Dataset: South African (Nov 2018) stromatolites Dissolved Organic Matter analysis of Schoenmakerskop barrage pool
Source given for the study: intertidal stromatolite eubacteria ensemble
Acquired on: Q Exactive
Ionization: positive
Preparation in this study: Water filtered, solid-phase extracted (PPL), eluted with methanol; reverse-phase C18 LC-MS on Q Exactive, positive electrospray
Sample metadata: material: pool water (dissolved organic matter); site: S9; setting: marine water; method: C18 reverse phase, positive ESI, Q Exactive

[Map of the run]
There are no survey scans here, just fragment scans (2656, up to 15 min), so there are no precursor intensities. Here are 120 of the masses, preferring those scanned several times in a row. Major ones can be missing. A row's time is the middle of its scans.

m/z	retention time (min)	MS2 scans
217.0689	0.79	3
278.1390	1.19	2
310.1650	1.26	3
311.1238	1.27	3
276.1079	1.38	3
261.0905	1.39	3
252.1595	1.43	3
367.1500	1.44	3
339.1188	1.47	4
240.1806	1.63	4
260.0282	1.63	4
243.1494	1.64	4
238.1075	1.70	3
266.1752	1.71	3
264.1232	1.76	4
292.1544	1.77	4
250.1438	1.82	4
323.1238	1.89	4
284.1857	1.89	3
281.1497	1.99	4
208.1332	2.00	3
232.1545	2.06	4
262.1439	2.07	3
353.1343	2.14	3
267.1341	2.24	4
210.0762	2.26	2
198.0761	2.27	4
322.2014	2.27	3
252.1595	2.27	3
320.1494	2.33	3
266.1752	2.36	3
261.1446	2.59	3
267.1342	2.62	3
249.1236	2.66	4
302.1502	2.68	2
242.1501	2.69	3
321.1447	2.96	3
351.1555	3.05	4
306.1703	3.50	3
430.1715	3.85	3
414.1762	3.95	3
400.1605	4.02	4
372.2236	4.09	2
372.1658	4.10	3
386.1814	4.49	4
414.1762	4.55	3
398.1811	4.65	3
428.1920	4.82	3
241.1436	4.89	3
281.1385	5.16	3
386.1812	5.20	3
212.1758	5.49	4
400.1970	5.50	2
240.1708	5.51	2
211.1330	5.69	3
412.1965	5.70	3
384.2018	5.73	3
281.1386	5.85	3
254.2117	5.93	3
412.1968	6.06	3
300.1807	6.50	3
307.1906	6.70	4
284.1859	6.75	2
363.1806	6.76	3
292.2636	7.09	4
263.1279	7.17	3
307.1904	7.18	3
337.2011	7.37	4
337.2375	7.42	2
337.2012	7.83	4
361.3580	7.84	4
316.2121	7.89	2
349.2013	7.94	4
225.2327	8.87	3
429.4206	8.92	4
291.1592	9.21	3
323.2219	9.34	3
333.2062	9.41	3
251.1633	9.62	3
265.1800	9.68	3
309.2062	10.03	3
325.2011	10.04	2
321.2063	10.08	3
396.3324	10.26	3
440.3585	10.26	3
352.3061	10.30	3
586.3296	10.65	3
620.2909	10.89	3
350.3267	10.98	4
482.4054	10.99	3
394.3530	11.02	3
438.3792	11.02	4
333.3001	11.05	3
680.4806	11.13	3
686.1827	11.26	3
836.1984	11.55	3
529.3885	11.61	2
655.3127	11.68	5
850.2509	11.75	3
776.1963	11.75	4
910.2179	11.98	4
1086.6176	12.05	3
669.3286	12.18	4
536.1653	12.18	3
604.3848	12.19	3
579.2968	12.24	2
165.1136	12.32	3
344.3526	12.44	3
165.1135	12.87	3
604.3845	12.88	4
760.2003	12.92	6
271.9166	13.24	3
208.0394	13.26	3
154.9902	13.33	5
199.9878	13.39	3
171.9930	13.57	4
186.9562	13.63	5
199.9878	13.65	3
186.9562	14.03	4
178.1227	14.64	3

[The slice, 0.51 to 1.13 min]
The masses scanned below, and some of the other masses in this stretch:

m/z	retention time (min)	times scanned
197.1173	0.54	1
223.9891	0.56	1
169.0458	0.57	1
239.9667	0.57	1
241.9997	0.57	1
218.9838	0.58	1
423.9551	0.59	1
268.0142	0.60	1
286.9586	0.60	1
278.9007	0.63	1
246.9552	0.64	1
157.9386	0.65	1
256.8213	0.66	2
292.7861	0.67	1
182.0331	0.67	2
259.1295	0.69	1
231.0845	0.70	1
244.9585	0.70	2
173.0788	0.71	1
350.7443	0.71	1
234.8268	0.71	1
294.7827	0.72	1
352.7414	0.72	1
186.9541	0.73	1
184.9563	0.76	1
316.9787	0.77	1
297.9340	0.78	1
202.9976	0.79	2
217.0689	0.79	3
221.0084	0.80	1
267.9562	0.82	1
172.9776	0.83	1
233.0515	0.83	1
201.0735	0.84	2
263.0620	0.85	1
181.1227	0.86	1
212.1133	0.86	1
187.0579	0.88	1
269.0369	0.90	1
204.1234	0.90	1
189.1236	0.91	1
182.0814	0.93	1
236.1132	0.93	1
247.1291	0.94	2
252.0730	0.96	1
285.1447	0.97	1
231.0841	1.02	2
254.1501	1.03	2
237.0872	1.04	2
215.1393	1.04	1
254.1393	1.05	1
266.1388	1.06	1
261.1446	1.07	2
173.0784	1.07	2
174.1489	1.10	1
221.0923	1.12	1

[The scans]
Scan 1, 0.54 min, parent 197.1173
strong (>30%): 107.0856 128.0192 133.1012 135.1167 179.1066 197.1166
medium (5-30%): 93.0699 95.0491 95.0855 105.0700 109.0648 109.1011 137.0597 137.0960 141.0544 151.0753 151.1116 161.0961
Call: Level 3: C11H16O3 | [M+H]+ | Loliolide or isomer | CC1(C)CC(O)CC2(C)OC(=O)C=C12. Compound class: Benzofurans.
Fragment ions:
  197.1166: C11H17O3+ precursor
  179.1066: C11H15O2+
  161.0961: C11H13O+
  151.1116: C10H15O+
  151.0753: C9H11O2+
  137.0960: C9H13O+
  137.0597: C8H9O2+
  135.1167: C10H15+
  133.1012: C10H13+
  109.1011: C8H13+
  109.0648: C7H9O+
  107.0856: C8H11+
  105.0700: C8H9+
  95.0855: C7H11+
  95.0491: C6H7O+
  93.0699: C7H9+

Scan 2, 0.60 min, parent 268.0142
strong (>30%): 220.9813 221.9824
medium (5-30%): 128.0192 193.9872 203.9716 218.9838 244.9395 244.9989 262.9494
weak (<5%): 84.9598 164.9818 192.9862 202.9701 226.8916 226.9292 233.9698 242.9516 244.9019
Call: Reads as inorganic or metal-containing ion.

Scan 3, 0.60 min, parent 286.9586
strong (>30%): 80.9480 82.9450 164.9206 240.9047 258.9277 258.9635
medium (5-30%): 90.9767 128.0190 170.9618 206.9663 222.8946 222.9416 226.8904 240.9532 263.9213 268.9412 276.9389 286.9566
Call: Reads as inorganic or metal-containing ion.

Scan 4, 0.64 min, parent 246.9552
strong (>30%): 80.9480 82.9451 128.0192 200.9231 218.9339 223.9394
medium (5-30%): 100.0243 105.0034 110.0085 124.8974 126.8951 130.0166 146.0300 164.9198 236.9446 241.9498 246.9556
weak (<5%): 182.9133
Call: Reads as inorganic or metal-containing ion.

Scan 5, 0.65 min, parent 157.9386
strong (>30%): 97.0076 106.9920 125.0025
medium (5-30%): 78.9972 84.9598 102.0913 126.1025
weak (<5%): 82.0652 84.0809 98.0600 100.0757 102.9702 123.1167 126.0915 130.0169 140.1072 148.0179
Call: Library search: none. No formula scored well.

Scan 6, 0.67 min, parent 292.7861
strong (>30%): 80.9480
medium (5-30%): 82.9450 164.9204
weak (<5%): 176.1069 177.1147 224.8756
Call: Reads as inorganic or metal-containing ion.

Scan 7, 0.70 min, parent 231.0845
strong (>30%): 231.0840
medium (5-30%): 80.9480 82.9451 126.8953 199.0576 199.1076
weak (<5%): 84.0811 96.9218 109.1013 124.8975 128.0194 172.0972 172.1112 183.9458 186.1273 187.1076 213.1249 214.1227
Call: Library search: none. No formula scored well. Precursor loses CH4O to 199.0576. By mass alone: 84.0811 C5H10N+.

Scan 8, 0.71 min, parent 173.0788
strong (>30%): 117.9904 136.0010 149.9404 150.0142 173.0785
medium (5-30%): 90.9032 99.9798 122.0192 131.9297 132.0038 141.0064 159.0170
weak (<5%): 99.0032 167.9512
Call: Tentative composition C6H14NaO4+. This spectrum alone may not be enough to confirm it. Some main peaks are unassigned, so the spectrum may be mixed.

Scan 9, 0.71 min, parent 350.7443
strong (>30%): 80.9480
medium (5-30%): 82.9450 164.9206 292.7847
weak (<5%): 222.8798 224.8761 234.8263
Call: Reads as inorganic or metal-containing ion.

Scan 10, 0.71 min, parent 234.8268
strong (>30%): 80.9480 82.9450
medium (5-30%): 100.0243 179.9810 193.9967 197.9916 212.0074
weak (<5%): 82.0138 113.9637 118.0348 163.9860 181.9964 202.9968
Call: Reads as inorganic or metal-containing ion. A better scan would help confirm this.

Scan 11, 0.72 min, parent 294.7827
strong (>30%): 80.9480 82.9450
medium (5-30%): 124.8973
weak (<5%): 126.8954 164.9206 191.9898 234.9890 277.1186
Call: Reads as inorganic or metal-containing ion.

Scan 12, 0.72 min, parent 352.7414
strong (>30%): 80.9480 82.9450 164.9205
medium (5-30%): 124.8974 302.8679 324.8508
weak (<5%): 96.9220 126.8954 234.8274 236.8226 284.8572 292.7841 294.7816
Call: Reads as inorganic or metal-containing ion.

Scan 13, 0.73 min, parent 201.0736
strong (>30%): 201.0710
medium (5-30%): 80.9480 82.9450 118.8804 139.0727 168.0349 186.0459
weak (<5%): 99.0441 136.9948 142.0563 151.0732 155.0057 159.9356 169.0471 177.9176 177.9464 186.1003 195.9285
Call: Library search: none. No formula scored well. Precursor loses CH4O to 169.0471.

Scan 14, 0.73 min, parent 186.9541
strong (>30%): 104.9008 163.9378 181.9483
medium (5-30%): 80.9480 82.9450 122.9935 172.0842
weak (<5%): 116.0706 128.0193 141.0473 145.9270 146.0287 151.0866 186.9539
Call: Reads as inorganic or metal-containing ion.

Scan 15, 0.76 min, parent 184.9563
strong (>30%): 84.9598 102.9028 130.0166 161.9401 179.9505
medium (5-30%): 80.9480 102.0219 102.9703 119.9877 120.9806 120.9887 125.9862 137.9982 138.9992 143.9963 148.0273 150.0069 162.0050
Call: Reads as inorganic or metal-containing ion.

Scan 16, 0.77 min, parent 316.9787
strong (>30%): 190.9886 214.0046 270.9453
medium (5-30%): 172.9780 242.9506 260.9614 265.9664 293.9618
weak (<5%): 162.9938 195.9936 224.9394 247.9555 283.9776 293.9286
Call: Reads as inorganic or metal-containing ion.

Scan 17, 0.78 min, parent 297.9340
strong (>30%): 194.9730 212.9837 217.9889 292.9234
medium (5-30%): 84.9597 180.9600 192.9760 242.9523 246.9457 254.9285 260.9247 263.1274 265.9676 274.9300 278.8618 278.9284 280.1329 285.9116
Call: Reads as inorganic or metal-containing ion.

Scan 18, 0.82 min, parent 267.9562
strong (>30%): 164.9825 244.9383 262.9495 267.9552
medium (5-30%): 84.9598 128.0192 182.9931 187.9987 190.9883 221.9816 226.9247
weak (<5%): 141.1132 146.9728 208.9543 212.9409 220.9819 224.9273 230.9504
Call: Reads as inorganic or metal-containing ion.

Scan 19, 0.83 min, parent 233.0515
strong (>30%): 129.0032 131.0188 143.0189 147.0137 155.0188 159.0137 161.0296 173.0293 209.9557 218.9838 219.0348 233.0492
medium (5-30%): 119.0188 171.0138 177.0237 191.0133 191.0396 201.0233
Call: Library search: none. No formula scored well. Precursor loses C2H2O to 191.0396, C2H4O2 to 173.0293.

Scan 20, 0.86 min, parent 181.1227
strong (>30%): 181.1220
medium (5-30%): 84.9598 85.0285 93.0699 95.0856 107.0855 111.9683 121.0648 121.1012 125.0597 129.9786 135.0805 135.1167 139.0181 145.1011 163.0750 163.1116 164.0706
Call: Ion formula C11H17O2+; adduct and structure open.
Fragment ions:
  181.1220: C11H17O2+ precursor
  163.1116: C11H15O+
  145.1011: C11H13+
  135.1167: C10H15+
  135.0805: C9H11O+
  125.0597: C7H9O2+
  121.1012: C9H13+
  121.0648: C8H9O+
  107.0855: C8H11+
  95.0856: C7H11+
  93.0699: C7H9+
  85.0285: C4H5O2+
Chance of each structure for C11H16O2 [M+H]+:
  Dihydroactinidiolide, CC1(C)CCCC2(C)OC(=O)C=C12, p=33%
  none of these, p=67%

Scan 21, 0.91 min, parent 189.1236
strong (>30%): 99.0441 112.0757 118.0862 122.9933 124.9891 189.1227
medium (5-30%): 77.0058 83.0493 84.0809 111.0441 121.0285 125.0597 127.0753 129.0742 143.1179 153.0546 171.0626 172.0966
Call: Ion formula C8H17N2O3+; adduct and structure open.
Fragment ions:
  189.1227: C8H17N2O3+ precursor
  172.0966: C8H14NO3+
  143.1179: C7H15N2O+
  127.0753: C7H11O2+
  125.0597: C7H9O2+
  118.0862: C5H12NO2+
  112.0757: C6H10NO+
  111.0441: C6H7O2+
  99.0441: C5H7O2+
  84.0809: C5H10N+
  83.0493: C5H7O+

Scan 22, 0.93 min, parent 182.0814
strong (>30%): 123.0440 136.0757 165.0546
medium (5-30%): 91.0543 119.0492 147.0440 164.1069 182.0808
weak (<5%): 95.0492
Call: Tyrosine, C9H11NO3, [M+H]+, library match (level 2). SMILES NC(Cc1ccc(O)cc1)C(=O)O. Class: Organic acids and derivatives / Carboxylic acids and derivatives.
Fragment ions:
  182.0808: C9H12NO3+ precursor
  165.0546: C9H9O3+
  147.0440: C9H7O2+
  136.0757: C8H10NO+
  123.0440: C7H7O2+
  119.0492: C8H7O+
  95.0492: C6H7O+
  91.0543: C7H7+

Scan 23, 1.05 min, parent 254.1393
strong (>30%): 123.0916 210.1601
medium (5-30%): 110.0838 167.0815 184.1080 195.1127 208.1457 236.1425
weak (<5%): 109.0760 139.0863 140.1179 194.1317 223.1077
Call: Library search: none. No formula scored well. By mass alone: 123.0916 C7H11N2+.

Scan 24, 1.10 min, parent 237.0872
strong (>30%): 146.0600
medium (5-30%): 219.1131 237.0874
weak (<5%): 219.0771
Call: Ion formula C11H13N2O4+; adduct and structure open.
Fragment ions:
  237.0874: C11H13N2O4+ precursor
  219.0771: C11H11N2O3+
  146.0600: C9H8NO+
Chance of each structure for C11H12N2O4 [M+H]+:
  3-(3-hydroxy-2-oxo-2,3-dihydro-1H-indol-3-yl)-alanine, NC(CC1(O)C(=O)Nc2ccccc21)C(=O)O, p=34%
  O=C(O)C(Cc1c[nH]c2ccc(O)cc12)NO, p=6%
  Formylkynurenine, NC(CC(=O)c1ccccc1NC=O)C(=O)O, p=4%
  none of these, p=56%

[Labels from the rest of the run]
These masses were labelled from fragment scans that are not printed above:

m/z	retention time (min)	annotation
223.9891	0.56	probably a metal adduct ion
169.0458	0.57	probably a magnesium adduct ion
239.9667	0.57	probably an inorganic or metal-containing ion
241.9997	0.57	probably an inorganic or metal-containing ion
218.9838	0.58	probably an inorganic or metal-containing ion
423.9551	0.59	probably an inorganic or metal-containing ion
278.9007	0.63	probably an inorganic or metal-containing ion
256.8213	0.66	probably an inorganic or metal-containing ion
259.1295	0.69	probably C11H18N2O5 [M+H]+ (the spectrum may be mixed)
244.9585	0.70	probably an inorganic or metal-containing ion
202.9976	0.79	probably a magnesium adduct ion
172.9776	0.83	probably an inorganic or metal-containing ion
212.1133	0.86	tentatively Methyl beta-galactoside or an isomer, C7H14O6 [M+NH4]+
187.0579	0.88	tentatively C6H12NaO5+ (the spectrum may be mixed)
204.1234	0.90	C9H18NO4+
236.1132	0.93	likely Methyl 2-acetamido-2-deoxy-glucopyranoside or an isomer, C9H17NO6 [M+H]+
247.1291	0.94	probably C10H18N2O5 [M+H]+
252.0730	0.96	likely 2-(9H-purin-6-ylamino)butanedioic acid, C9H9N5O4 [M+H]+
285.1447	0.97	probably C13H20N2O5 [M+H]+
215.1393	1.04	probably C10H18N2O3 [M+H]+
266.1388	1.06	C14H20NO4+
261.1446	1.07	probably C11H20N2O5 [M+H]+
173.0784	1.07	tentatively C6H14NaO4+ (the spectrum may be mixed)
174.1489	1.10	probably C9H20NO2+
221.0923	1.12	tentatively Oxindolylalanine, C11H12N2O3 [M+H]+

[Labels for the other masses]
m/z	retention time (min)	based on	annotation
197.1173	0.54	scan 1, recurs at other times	tentatively Loliolide or an isomer, C11H16O3 [M+H]+ (perhaps background, or a peak's tail)
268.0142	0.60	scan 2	probably an inorganic or metal-containing ion
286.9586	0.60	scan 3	probably an inorganic or metal-containing ion
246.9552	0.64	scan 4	probably an inorganic or metal-containing ion
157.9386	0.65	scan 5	no label
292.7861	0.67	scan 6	probably an inorganic or metal-containing ion
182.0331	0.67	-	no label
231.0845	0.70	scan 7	no label
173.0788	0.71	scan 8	tentatively C6H14NaO4+ (the spectrum may be mixed)
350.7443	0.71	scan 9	probably an inorganic or metal-containing ion
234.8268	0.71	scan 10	probably an inorganic or metal-containing ion
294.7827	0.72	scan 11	probably an inorganic or metal-containing ion
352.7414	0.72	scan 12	probably an inorganic or metal-containing ion
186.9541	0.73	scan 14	probably an inorganic or metal-containing ion
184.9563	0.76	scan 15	probably an inorganic or metal-containing ion
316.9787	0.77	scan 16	probably an inorganic or metal-containing ion
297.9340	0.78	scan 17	probably an inorganic or metal-containing ion
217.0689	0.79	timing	probably [M+Na]+ of the molecule that gives 212.1133 (tentatively Methyl beta-galactoside or an isomer)
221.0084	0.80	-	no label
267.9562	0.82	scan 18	probably an inorganic or metal-containing ion
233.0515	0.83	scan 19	no label
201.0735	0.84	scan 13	no label
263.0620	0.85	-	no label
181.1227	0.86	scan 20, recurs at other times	C11H17O2+ (perhaps background, or a peak's tail)
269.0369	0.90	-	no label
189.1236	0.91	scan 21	C8H17N2O3+
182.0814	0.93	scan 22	putatively Tyrosine, C9H11NO3 [M+H]+
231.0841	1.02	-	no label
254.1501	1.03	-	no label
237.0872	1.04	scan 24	C11H13N2O4+
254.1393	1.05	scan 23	no label

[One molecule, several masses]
- At 0.86 min, 2 masses probably come from one molecule, tentatively Methyl beta-galactoside or an isomer (C7H14O6): 212.1133 [M+NH4]+ and 217.0689 [M+Na]+.